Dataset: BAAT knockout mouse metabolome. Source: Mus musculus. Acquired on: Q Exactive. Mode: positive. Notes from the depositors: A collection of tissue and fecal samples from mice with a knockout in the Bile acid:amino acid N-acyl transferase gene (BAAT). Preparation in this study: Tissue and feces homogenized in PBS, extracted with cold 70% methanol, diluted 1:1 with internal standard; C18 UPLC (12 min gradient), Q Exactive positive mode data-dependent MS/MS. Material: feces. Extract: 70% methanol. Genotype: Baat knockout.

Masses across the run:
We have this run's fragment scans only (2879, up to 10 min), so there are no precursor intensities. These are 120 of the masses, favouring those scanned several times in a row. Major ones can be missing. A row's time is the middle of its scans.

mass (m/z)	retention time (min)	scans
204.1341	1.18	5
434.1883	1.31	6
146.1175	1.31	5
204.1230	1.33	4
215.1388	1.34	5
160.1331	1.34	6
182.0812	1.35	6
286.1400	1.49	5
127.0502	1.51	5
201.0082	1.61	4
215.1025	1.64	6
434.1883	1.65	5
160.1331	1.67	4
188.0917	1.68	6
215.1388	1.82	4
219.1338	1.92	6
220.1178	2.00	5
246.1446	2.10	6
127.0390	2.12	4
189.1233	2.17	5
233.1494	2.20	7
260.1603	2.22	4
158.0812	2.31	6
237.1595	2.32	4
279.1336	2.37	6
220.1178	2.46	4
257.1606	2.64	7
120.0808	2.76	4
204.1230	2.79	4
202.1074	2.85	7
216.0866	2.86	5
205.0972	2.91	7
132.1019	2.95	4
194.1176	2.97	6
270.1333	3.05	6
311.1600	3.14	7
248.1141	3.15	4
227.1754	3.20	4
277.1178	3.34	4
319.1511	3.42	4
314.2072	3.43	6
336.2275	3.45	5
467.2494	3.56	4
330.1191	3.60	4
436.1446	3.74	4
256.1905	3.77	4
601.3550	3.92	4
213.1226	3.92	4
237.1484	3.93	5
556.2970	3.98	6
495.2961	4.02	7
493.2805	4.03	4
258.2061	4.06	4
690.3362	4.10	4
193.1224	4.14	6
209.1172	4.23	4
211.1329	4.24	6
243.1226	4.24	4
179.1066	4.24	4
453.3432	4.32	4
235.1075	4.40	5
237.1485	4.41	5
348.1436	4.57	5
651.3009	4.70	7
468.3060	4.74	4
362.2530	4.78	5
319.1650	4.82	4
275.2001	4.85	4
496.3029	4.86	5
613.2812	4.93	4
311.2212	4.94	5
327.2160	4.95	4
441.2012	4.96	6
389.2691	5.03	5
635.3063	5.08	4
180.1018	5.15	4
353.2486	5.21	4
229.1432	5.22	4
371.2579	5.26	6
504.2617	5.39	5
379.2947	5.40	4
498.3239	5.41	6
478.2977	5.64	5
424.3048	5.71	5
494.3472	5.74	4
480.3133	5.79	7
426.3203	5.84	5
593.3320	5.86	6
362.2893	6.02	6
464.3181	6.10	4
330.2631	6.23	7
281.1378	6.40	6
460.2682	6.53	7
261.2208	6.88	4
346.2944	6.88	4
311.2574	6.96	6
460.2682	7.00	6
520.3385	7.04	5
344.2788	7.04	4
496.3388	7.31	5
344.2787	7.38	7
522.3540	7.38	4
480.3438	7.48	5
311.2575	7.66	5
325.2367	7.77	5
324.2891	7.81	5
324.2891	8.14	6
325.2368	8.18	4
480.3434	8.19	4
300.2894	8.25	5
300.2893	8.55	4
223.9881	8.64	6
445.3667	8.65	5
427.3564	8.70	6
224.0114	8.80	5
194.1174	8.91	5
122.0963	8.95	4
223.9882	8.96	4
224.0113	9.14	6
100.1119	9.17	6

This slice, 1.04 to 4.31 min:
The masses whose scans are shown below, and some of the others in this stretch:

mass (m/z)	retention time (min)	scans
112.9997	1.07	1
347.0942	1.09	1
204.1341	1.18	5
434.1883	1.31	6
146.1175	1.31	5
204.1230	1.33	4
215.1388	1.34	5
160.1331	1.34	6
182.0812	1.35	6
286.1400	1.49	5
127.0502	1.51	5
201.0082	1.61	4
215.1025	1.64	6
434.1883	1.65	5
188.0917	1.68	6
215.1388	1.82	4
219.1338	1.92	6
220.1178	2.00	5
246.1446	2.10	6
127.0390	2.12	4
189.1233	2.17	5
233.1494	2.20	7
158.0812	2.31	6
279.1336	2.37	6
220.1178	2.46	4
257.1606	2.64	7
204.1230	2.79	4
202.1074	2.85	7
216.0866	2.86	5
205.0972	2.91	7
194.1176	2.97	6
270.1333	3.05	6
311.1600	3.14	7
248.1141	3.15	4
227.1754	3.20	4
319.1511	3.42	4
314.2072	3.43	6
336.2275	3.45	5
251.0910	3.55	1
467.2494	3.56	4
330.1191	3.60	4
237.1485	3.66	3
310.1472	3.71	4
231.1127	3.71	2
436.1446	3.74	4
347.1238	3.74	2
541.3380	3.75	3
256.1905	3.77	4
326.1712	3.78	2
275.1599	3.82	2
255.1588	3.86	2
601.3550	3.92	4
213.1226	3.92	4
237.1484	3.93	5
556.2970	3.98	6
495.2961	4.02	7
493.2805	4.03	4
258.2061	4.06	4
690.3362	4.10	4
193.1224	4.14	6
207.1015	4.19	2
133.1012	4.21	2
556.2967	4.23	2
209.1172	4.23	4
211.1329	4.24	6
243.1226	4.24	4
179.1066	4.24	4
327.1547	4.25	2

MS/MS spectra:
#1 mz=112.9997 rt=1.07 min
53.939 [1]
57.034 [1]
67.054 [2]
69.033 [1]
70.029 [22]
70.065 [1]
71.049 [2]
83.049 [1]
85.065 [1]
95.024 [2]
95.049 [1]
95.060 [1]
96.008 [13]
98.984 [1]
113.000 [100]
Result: Formula: undetermined. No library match.

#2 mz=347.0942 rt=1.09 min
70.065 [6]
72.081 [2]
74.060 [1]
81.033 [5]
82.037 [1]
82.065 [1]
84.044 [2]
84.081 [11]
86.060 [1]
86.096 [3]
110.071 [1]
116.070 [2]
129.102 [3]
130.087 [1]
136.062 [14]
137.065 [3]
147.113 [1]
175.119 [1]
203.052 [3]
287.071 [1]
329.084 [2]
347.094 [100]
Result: Mass differences fit H2O to 329.084. Small ions: 136.062 C5H6N5+, 130.087 C6H12NO2+, 129.102 C6H13N2O+, 116.070 C5H10NO2+, 110.071 C5H8N3+, 86.096 C5H12N+, 86.060 C4H8NO+, 84.081 C5H10N+, 84.044 C4H6NO+, 82.065 C5H8N+, 81.033 C5H5O+, 74.060 C3H8NO+, 72.081 C4H10N+, 70.065 C4H8N+. Often a marker: 136.062 (protonated adenine), 86.096 (leucine or isoleucine immonium), 84.081 (lysine or pipecolate immonium); isomers are possible. Tentative formulas, best first: C10H15N6O8+ 0.31. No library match.

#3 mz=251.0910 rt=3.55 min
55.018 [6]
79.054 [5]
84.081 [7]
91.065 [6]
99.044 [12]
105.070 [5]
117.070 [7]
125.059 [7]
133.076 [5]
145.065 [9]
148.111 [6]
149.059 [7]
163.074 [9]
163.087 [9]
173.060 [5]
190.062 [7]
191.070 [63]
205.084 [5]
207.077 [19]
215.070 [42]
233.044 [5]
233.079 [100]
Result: Composition C13H15O5+; not identified further.

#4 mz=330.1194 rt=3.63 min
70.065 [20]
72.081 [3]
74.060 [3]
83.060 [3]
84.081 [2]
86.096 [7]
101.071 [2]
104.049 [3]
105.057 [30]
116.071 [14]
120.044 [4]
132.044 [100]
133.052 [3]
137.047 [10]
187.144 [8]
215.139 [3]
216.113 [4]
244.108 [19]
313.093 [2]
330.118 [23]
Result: C15H16N5O4+; most likely C15H15N5O4 as [M+H]+. No structure assigned. Estimated probability 0.77.
Assigned peaks:
  70.065 = C4H8N+
  105.057 = C7H7N+•
  116.071 = C5H10NO2+
  132.044 = C8H6NO+
  137.047 = C7H7NO2+•
  216.113 = C12H14N3O+
  244.108 = C13H14N3O2+ (C2H2N2O2 lost)
  330.118 = precursor

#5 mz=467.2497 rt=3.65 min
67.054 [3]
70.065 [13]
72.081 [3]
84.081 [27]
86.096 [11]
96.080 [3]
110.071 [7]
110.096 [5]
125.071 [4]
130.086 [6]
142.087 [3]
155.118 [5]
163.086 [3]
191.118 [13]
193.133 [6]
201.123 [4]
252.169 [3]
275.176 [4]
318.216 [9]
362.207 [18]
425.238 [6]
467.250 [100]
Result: Best ion formula, uncertain: C22H35N4O7+. Estimated probability 0.66.
Candidates for C22H34N4O7 [M+H]+, with the chance of each:
  CC(=O)NC(CCCCN=c1ccn(CCCCC(NC(C)=O)C(=O)O)c(C)c1O)C(=O)O, p=0.11
  not listed, p=0.89
Assigned peaks:
  67.054 = C5H7+
  70.065 = C4H8N+
  72.081 = C4H10N+
  84.081 = C5H10N+
  86.096 = C5H12N+
  96.080 = C6H10N+
  110.071 = C5H8N3+
  110.096 = C7H12N+
  125.071 = C6H9N2O+
  130.086 = C6H12NO2+
  142.087 = C7H12NO2+
  155.118 = C8H15N2O+
  163.086 = C9H11N2O+
  191.118 = C11H15N2O+
  193.133 = C11H17N2O+
  201.123 = C9H17N2O3+
  252.169 = C13H22N3O2+
  275.176 = C16H23N2O2+
  318.216 = C18H28N3O2+
  362.207 = C19H28N3O4+
  425.238 = C20H33N4O6+ (C2H2O lost)
  467.250 = precursor

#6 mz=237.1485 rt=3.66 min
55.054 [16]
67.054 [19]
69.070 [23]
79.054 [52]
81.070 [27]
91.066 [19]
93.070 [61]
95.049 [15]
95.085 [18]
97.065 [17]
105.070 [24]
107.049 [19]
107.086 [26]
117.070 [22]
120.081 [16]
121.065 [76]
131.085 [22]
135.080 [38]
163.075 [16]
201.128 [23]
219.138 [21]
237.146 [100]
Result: Mass differences fit H2O to 219.138, 2 H2O to 201.128. Small ions: 135.080 C9H11O+, 131.085 C10H11+, 121.065 C8H9O+, 117.070 C9H9+, 107.086 C8H11+, 107.049 C7H7O+, 105.070 C8H9+, 97.065 C6H9O+, 95.085 C7H11+, 95.049 C6H7O+, 93.070 C7H9+, 81.070 C6H9+, 79.054 C6H7+, 69.070 C5H9+, 67.054 C5H7+, 55.054 C4H7+. Formula: undetermined. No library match.

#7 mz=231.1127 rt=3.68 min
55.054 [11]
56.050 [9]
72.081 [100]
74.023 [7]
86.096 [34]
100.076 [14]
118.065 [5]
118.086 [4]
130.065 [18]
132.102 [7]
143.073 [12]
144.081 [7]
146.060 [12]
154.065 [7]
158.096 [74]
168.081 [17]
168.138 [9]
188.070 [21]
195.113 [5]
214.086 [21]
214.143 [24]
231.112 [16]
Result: [M+H]+ of C13H14N2O2, probably Tetrahydroharman-3-carboxylic acid, CC1NC(C(=O)O)Cc2c1[nH]c1ccccc21. Estimated probability 0.78.
Candidates for C13H14N2O2 [M+H]+, with the chance of each:
  Tetrahydroharman-3-carboxylic acid, CC1NC(C(=O)O)Cc2c1[nH]c1ccccc21, p=0.78
  CC1c2c([nH]c3ccccc23)CNC1C(=O)O, p=0.04
  not listed, p=0.18
Assigned peaks:
  55.054 = C4H7+
  56.050 = C3H6N+
  72.081 = C4H10N+
  74.023 = C2H4NO2+
  100.076 = C5H10NO+
  118.065 = C8H8N+
  130.065 = C9H8N+ indolylmethyl (quinolinium)
  143.073 = C10H9N+•
  144.081 = C10H10N+ (C3H5NO2 lost)
  146.060 = C9H8NO+ (C4H7NO lost)
  154.065 = C11H8N+ (C2H7NO2 lost)
  158.096 = C11H12N+ (C2H3NO2 lost)
  168.081 = C12H10N+ (CH5NO2 lost)
  188.070 = C11H10NO2+ (C2H5N lost)
  214.086 = C13H12NO2+ (NH3 lost)
  231.112 = precursor

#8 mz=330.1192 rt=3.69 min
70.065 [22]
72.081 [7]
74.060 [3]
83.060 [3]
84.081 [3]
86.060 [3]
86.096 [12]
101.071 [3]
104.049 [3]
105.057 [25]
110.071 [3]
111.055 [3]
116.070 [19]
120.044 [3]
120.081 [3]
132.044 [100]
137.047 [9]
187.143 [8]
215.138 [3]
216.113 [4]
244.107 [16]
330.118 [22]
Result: C15H16N5O4+; most likely C15H15N5O4 as [M+H]+. No structure assigned. Estimated probability 0.77.
Assigned peaks:
  70.065 = C4H8N+
  72.081 = C4H10N+
  105.057 = C7H7N+•
  116.070 = C5H10NO2+
  132.044 = C8H6NO+
  244.107 = C13H14N3O2+ (C2H2N2O2 lost)
  330.118 = precursor

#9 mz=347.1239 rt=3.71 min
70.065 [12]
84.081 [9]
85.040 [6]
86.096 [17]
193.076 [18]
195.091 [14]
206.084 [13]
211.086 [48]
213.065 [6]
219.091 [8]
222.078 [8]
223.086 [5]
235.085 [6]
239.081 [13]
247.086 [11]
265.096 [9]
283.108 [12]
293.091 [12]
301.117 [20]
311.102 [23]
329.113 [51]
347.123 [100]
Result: C17H19N2O6+; most likely C17H18N2O6 as [M+H]+. No structure assigned. Estimated probability 0.89.
Candidates for C17H18N2O6 [M+H]+, with the chance of each:
  O=C(O)c1cc2c([nH]c3ccccc32)c(C(O)CC(O)C(O)CO)n1 (in silico), p=0.18
  not listed, p=0.82
Assigned peaks:
  70.065 = C4H8N+
  84.081 = C5H10N+
  85.040 = C3H5N2O+
  86.096 = C5H12N+
  193.076 = C13H9N2+
  195.091 = C13H11N2+
  206.084 = C14H10N2+•
  211.086 = C13H11N2O+
  213.065 = C12H9N2O2+
  219.091 = C15H11N2+
  222.078 = C14H10N2O+•
  223.086 = C14H11N2O+
  239.081 = C14H11N2O2+
  247.086 = C16H11N2O+
  265.096 = C16H13N2O2+
  283.108 = C16H15N2O3+ (CH2O2 + H2O lost)
  293.091 = C17H13N2O3+ (3 H2O lost)
  301.117 = C16H17N2O4+ (CH2O2 lost)
  311.102 = C17H15N2O4+ (2 H2O lost)
  329.113 = C17H17N2O5+ (H2O lost)
  347.123 = precursor

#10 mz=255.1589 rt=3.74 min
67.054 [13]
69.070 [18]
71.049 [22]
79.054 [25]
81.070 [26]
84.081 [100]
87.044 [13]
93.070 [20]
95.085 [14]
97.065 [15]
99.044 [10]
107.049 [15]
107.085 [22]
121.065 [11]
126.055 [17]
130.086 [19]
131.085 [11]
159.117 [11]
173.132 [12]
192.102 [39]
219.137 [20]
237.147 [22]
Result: Mass differences fit H2O to 237.147, 2 H2O to 219.137. Small ions: 121.065 C8H9O+, 107.085 C8H11+, 107.049 C7H7O+, 99.044 C5H7O2+, 97.065 C6H9O+, 95.085 C7H11+, 93.070 C7H9+, 87.044 C4H7O2+, 84.081 C5H10N+, 81.070 C6H9+, 79.054 C6H7+, 71.049 C4H7O+, 69.070 C5H9+, 67.054 C5H7+. Often a marker: 84.081 (lysine or pipecolate immonium); isomers are possible. Formula: undetermined. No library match.

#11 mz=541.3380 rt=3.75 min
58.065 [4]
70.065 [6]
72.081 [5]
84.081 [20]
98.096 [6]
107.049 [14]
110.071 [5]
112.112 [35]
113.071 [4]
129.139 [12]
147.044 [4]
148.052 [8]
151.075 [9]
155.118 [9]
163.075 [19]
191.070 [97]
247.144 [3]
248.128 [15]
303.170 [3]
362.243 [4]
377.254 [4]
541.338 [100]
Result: C30H45N4O5+; most likely C30H44N4O5 as [M+H]+. No structure assigned. Estimated probability 0.89.
Assigned peaks:
  58.065 = C3H8N+
  70.065 = C4H8N+
  72.081 = C4H10N+
  84.081 = C5H10N+
  98.096 = C6H12N+
  107.049 = C7H7O+
  110.071 = C5H8N3+
  112.112 = C7H14N+
  129.139 = C7H17N2+
  151.075 = C9H11O2+
  155.118 = C8H15N2O+
  163.075 = C10H11O2+
  191.070 = C11H11O3+
  248.128 = C14H18NO3+
  377.254 = C20H33N4O3+
  541.338 = precursor

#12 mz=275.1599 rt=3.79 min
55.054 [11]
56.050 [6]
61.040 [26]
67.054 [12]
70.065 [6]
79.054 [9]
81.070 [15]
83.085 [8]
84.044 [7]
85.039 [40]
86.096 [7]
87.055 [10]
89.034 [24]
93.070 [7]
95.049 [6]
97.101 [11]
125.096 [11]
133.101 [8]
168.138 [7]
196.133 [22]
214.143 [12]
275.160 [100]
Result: C12H23N2O5+; most likely C12H22N2O5 as [M+H]+. No structure assigned. A better scan would help confirm this. Estimated probability 0.73.
Candidates for C12H22N2O5 [M+H]+, with the chance of each:
  COC(=O)C(CC(C)C)NC(=O)CCC(N)C(=O)O (in silico), p=0.16
  not listed, p=0.84
Assigned peaks:
  55.054 = C4H7+
  56.050 = C3H6N+
  67.054 = C5H7+
  70.065 = C4H8N+
  79.054 = C6H7+
  81.070 = C6H9+
  83.085 = C6H11+
  84.044 = C4H6NO+
  85.039 = C3H5N2O+
  86.096 = C5H12N+
  87.055 = C3H7N2O+
  89.034 = C2H5N2O2+
  93.070 = C7H9+
  95.049 = C6H7O+
  97.101 = C7H13+
  125.096 = C8H13O+
  133.101 = C10H13+
  168.138 = C10H18NO+
  196.133 = C11H18NO2+ (CH5NO3 lost)
  214.143 = C11H20NO3+ (CH3NO2 lost)
  275.160 = precursor

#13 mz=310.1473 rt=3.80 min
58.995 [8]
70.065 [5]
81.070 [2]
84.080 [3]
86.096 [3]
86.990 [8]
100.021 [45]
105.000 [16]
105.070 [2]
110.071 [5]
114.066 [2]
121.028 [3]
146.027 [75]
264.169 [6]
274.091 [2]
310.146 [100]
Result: Tentative formulas, best first: C16H24NO3S+ 0.82. If right, neutral C16H23NO3S, [M+H]+. Under C16H24NO3S+: assigned product ions: 146.027 C5H8NO2S+, 105.000 C3H5O2S+, 100.021 C4H6NS+, 86.990 C3H3OS+, 84.080 C5H10N+, 70.065 C4H8N+, 58.995 C2H3S+. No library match.

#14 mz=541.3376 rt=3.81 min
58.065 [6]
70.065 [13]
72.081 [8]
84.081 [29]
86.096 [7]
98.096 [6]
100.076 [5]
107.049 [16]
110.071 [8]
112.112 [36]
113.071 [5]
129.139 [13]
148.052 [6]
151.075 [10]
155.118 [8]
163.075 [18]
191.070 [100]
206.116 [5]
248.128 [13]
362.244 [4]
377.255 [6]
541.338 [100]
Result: C30H45N4O5+; most likely C30H44N4O5 as [M+H]+. No structure assigned. Estimated probability 0.88.
Candidates for C30H44N4O5 [M+H]+, with the chance of each:
  COc1ccc(C=CC(=O)NCCCNCCCCNCCCNC(=O)CCc2ccc(O)cc2)cc1OC (in silico), p=0.06
  COc1ccc(C=CC(=O)NCCCNCCCCN(CCCN)C(=O)CCc2ccc(O)cc2)cc1OC (in silico), p=0.04
  not listed, p=0.90
Assigned peaks:
  58.065 = C3H8N+
  70.065 = C4H8N+
  72.081 = C4H10N+
  84.081 = C5H10N+
  86.096 = C5H12N+
  98.096 = C6H12N+
  100.076 = C5H10NO+
  107.049 = C7H7O+
  110.071 = C5H8N3+
  112.112 = C7H14N+
  113.071 = C5H9N2O+
  129.139 = C7H17N2+
  151.075 = C9H11O2+
  155.118 = C8H15N2O+
  163.075 = C10H11O2+
  191.070 = C11H11O3+
  248.128 = C14H18NO3+
  362.244 = C20H32N3O3+
  377.255 = C20H33N4O3+
  541.338 = precursor

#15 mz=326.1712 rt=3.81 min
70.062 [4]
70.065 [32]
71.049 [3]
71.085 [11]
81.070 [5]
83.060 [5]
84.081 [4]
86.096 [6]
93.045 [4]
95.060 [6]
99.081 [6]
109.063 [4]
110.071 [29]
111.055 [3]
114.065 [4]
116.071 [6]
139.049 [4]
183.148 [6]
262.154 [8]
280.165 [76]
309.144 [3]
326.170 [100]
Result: Best ion formula, uncertain: C15H24N3O5+. A better scan would help confirm this. Estimated probability 0.67.
Assigned peaks:
  70.065 = C4H8N+
  71.085 = C5H11+
  81.070 = C6H9+
  83.060 = C4H7N2+
  84.081 = C5H10N+
  86.096 = C5H12N+
  93.045 = C5H5N2+
  95.060 = C5H7N2+
  99.081 = C6H11O+
  110.071 = C5H8N3+
  111.055 = C5H7N2O+
  114.065 = C4H8N3O+
  116.071 = C5H10NO2+
  139.049 = C6H7N2O2+
  183.148 = C10H19N2O+
  262.154 = C14H20N3O2+ (CH2O2 + H2O lost)
  280.165 = C14H22N3O3+ (CH2O2 lost)
  309.144 = C15H21N2O5+ (NH3 lost)
  326.170 = precursor

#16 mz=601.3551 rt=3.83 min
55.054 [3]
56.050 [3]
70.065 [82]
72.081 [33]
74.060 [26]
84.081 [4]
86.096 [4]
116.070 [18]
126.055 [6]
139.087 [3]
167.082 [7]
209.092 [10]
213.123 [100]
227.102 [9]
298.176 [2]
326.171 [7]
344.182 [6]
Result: Best ion formula, uncertain: C27H49N6O9+. Estimated probability 0.88.
Assigned peaks:
  70.065 = C4H8N+
  72.081 = C4H10N+
  74.060 = C3H8NO+
  84.081 = C5H10N+
  86.096 = C5H12N+
  116.070 = C5H10NO2+
  126.055 = C6H8NO2+
  167.082 = C8H11N2O2+
  209.092 = C10H13N2O3+
  213.123 = C10H17N2O3+
  227.102 = C10H15N2O4+
  326.171 = C15H24N3O5+
  344.182 = C15H26N3O6+

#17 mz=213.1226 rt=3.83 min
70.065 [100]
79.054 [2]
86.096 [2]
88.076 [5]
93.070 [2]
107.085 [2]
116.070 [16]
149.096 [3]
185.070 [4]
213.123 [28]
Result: Tentatively Pro-Pro, O=C(O)C1CCCN1C(=O)C1CCCN1 or a related isomer (C10H16N2O3, [M+H]+). Estimated probability 0.57.
Assigned peaks:
  70.065 = C4H8N+
  88.076 = C4H10NO+
  116.070 = C5H10NO2+ (C5H7NO lost)
  213.123 = precursor

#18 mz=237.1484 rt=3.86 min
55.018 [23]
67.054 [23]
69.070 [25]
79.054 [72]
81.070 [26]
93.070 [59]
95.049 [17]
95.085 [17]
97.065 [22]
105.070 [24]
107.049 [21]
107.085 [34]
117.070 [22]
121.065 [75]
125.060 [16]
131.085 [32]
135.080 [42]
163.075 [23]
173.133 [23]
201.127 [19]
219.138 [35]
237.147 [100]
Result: Mass differences fit H2O to 219.138, 2 H2O to 201.127, CH2O2 + H2O to 173.133. Small ions: 173.133 C13H17+, 135.080 C9H11O+, 131.085 C10H11+, 125.060 C7H9O2+, 121.065 C8H9O+, 117.070 C9H9+, 107.085 C8H11+, 107.049 C7H7O+, 105.070 C8H9+, 97.065 C6H9O+, 95.085 C7H11+, 95.049 C6H7O+, 93.070 C7H9+, 81.070 C6H9+, 79.054 C6H7+, 69.070 C5H9+, 67.054 C5H7+, 55.018 C3H3O+. Formula: undetermined. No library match.

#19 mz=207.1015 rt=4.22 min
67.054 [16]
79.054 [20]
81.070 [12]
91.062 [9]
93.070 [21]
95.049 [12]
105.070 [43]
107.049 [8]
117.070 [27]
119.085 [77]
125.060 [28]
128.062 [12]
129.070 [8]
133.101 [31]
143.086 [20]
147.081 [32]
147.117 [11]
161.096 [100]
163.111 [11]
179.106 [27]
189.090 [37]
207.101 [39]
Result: Composition C12H15O3+; not identified further. Estimated probability 1.00.
Assigned peaks:
  67.054 = C5H7+
  79.054 = C6H7+
  81.070 = C6H9+
  93.070 = C7H9+
  95.049 = C6H7O+
  105.070 = C8H9+
  107.049 = C7H7O+
  117.070 = C9H9+ (C3H6O3 lost)
  119.085 = C9H11+ (C3H4O3 lost)
  125.060 = C7H9O2+ (C5H6O lost)
  128.062 = C10H8+•
  129.070 = C10H9+ (C2H6O3 lost)
  133.101 = C10H13+ (C2H2O3 lost)
  143.086 = C11H11+ (CH2O2 + H2O lost)
  147.081 = C10H11O+ (C2H4O2 lost)
  161.096 = C11H13O+ (CH2O2 lost)
  163.111 = C11H15O+ (CO2 lost)
  179.106 = C11H15O2+ (CO lost)
  189.090 = C12H13O2+ (H2O lost)
  207.101 = precursor

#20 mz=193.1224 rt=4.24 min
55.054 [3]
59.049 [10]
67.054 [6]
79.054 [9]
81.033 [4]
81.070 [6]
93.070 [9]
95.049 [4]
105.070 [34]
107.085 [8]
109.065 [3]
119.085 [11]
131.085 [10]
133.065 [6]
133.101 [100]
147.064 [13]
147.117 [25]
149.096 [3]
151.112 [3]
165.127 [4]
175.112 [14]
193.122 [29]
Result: Composition C12H17O2+; not identified further. Estimated probability 1.00.
Assigned peaks:
  59.049 = C3H7O+
  67.054 = C5H7+
  79.054 = C6H7+
  81.070 = C6H9+
  93.070 = C7H9+
  95.049 = C6H7O+ (C6H10O lost)
  105.070 = C8H9+ (C4H8O2 lost)
  107.085 = C8H11+ (C4H6O2 lost)
  119.085 = C9H11+ (C3H6O2 lost)
  131.085 = C10H11+ (C2H6O2 lost)
  133.065 = C9H9O+ (C3H8O lost)
  133.101 = C10H13+ (C2H4O2 lost)
  147.117 = C11H15+ (CH2O2 lost)
  165.127 = C11H17O+ (CO lost)
  175.112 = C12H15O+ (H2O lost)
  193.122 = precursor

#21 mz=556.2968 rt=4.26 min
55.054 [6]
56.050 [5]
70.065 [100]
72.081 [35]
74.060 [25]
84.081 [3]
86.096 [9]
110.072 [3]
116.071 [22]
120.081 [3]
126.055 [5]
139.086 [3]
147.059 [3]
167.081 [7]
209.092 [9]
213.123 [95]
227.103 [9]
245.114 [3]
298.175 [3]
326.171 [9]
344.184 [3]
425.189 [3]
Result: C25H42N5O9+; most likely C25H41N5O9 as [M+H]+. No structure assigned. Estimated probability 0.99.
Candidates for C25H41N5O9 [M+H]+, with the chance of each:
  CC(=O)NC(C(=O)NC(C(=O)NC(C(=O)N1CCCC1C(=O)N1CCCC1C(=O)O)C(C)C)C(C)O)C(C)O (in silico), p=0.20
  not listed, p=0.80
Assigned peaks:
  55.054 = C4H7+
  56.050 = C3H6N+
  70.065 = C4H8N+
  72.081 = C4H10N+
  74.060 = C3H8NO+
  86.096 = C5H12N+
  116.071 = C5H10NO2+
  126.055 = C6H8NO2+
  167.081 = C8H11N2O2+
  209.092 = C10H13N2O3+
  213.123 = C10H17N2O3+
  227.103 = C10H15N2O4+
  326.171 = C15H24N3O5+

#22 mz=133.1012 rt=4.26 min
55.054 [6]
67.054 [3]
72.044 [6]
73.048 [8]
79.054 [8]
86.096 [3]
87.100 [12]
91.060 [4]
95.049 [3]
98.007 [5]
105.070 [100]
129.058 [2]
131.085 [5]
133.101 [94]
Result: Composition C10H13+; not identified further. May be an in-source fragment. Estimated probability 1.00.
Assigned peaks:
  55.054 = C4H7+ (C6H6 lost)
  79.054 = C6H7+ (C4H6 lost)
  105.070 = C8H9+ (C2H4 lost)
  133.101 = precursor

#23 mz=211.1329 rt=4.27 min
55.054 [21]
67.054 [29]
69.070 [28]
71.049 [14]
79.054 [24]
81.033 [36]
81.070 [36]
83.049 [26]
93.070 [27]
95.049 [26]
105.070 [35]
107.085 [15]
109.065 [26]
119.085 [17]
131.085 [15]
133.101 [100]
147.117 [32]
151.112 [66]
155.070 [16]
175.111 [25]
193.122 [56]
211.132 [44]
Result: Jasmonic acid, C12H18O3, [M+H]+, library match (level 2). SMILES C1(CC=CCC)C(=O)CCC1CC(=O)O.
Assigned peaks:
  55.054 = C4H7+ (*C=CCC)
  67.054 = C5H7+
  69.070 = C5H9+ (*CC=CCC)
  71.049 = C4H7O+
  79.054 = C6H7+
  81.070 = C6H9+
  83.049 = C5H7O+
  93.070 = C7H9+
  95.049 = C6H7O+
  105.070 = C8H9+
  107.085 = C8H11+
  109.065 = C7H9O+
  119.085 = C9H11+ (C3H8O3 lost)
  131.085 = C10H11+
  133.101 = C10H13+ (C2H6O3 lost)
  147.117 = C11H15+ (CH2O2 + H2O lost)
  151.112 = C10H15O+ (*C1CCC(=O)C1CC=CCC)
  155.070 = C8H11O3+ (*CC1C(=O)CCC1CC(=O)O)
  175.111 = C12H15O+ (2 H2O lost)
  193.122 = C12H17O2+ (H2O lost)
  211.132 = precursor

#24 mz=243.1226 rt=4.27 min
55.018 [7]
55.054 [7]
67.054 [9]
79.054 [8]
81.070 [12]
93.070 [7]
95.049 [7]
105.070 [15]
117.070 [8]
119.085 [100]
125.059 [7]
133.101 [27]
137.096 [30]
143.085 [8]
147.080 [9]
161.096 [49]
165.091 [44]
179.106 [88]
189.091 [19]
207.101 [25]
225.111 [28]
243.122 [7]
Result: Composition C12H19O5+; not identified further. Estimated probability 1.00.
Assigned peaks:
  55.018 = C3H3O+
  55.054 = C4H7+
  67.054 = C5H7+
  79.054 = C6H7+
  81.070 = C6H9+
  93.070 = C7H9+
  95.049 = C6H7O+
  105.070 = C8H9+
  117.070 = C9H9+
  119.085 = C9H11+
  125.059 = C7H9O2+
  133.101 = C10H13+
  137.096 = C9H13O+
  143.085 = C11H11+
  147.080 = C10H11O+
  161.096 = C11H13O+
  165.091 = C10H13O2+ (C2H6O3 lost)
  179.106 = C11H15O2+ (CH2O2 + H2O lost)
  189.091 = C12H13O2+ (3 H2O lost)
  207.101 = C12H15O3+ (2 H2O lost)
  225.111 = C12H17O4+ (H2O lost)
  243.122 = precursor

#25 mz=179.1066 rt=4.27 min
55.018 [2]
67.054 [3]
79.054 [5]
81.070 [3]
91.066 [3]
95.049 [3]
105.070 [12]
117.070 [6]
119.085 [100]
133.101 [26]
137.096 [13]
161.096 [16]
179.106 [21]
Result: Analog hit: 3-hydroxy-4,6-nonadienoic acid | CCC=CC=CC(O)CC(=O)O | [M+H-H2O]+ | delta +26.0157 | +C2H2. That gives C11H15O2+. Most simply C2H2 more (two carbons and a double bond), position undetermined. The link is tentative.
Assigned peaks:
  55.018 = C3H3O+
  67.054 = C5H7+
  79.054 = C6H7+
  81.070 = C6H9+ (C5H6O2 lost)
  95.049 = C6H7O+ (C5H8O lost)
  105.070 = C8H9+ (C3H6O2 lost)
  117.070 = C9H9+ (C2H6O2 lost)
  119.085 = C9H11+ (C2H4O2 lost)
  133.101 = C10H13+ (CH2O2 lost)
  137.096 = C9H13O+ (C2H2O lost)
  161.096 = C11H13O+ (H2O lost)
  179.106 = precursor

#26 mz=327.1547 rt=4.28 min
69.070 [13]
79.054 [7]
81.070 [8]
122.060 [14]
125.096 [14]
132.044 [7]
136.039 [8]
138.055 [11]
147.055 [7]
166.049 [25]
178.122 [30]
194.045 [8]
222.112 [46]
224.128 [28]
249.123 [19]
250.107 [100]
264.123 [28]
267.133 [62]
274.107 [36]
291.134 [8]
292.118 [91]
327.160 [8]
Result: C15H23N2O6+; most likely C15H22N2O6 as [M+H]+. No structure assigned. Estimated probability 0.85.
Assigned peaks:
  69.070 = C5H9+
  79.054 = C6H7+
  81.070 = C6H9+
  122.060 = C7H8NO+
  125.096 = C8H13O+
  132.044 = C8H6NO+
  136.039 = C7H6NO2+
  138.055 = C7H8NO2+
  147.055 = C8H7N2O+
  166.049 = C8H8NO3+
  178.122 = C11H16NO+
  194.045 = C9H8NO4+
  222.112 = C12H16NO3+
  224.128 = C12H18NO3+
  249.123 = C13H17N2O3+ (C2H6O3 lost)
  250.107 = C13H16NO4+ (C2H7NO2 lost)
  264.123 = C14H18NO4+ (CH5NO2 lost)
  267.133 = C13H19N2O4+ (C2H4O2 lost)
  274.107 = C15H16NO4+ (2 H2O + NH3 lost)
  291.134 = C15H19N2O4+ (2 H2O lost)
  292.118 = C15H18NO5+ (H2O + NH3 lost)

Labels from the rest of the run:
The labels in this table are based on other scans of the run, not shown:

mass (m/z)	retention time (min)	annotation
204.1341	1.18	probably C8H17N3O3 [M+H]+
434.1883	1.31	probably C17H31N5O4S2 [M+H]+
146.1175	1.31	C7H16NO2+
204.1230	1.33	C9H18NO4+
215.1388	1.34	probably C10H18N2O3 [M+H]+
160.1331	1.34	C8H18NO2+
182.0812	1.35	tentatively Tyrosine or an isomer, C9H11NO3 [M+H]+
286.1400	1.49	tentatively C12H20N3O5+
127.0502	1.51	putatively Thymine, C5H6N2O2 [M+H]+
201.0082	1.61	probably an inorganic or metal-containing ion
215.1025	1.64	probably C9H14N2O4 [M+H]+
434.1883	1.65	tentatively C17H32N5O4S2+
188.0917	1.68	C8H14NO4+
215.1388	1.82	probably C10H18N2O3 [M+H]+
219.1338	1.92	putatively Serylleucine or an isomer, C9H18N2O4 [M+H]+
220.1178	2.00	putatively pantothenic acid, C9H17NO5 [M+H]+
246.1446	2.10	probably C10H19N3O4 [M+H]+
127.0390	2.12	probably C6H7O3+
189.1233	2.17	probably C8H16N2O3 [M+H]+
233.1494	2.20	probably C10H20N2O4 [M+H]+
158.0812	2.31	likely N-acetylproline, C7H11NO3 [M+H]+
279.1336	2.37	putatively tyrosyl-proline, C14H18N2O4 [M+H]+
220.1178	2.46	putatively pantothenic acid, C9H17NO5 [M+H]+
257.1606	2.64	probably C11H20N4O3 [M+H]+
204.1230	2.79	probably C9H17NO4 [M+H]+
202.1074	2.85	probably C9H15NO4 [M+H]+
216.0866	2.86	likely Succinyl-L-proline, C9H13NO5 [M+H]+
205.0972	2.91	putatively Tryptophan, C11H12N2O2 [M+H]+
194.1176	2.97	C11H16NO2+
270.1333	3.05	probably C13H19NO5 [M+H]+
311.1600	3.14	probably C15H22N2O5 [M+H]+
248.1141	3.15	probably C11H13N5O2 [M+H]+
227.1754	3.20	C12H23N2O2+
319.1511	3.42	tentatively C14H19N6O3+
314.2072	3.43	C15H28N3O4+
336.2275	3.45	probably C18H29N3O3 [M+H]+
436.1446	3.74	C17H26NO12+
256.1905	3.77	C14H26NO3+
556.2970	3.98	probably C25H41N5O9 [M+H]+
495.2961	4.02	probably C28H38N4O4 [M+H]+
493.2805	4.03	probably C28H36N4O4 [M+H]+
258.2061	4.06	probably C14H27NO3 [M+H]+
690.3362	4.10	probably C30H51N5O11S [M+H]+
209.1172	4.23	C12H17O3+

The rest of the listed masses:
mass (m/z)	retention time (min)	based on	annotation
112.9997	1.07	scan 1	unassigned
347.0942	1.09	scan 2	unassigned
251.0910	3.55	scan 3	probably C13H15O5+
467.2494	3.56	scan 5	tentatively C22H35N4O7+
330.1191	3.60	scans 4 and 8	probably C15H15N5O4 [M+H]+
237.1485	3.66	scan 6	unassigned
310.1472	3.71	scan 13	unassigned
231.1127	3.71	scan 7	likely Tetrahydroharman-3-carboxylic acid, C13H14N2O2 [M+H]+
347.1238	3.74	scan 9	probably C17H18N2O6 [M+H]+
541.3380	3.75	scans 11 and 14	probably C30H44N4O5 [M+H]+
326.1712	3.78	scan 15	tentatively C15H24N3O5+
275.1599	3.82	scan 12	probably C12H22N2O5 [M+H]+
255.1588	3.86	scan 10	unassigned
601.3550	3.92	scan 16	tentatively C27H49N6O9+
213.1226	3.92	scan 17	tentatively Pro-Pro or an isomer, C10H16N2O3 [M+H]+
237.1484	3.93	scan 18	unassigned
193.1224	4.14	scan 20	C12H17O2+
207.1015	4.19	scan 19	C12H15O3+
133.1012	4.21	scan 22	C10H13+
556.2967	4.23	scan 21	probably C25H41N5O9 [M+H]+
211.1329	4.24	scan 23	putatively Jasmonic acid, C12H18O3 [M+H]+
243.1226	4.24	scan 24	C12H19O5+
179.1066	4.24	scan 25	C11H15O2+
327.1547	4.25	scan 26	probably C15H22N2O6 [M+H]+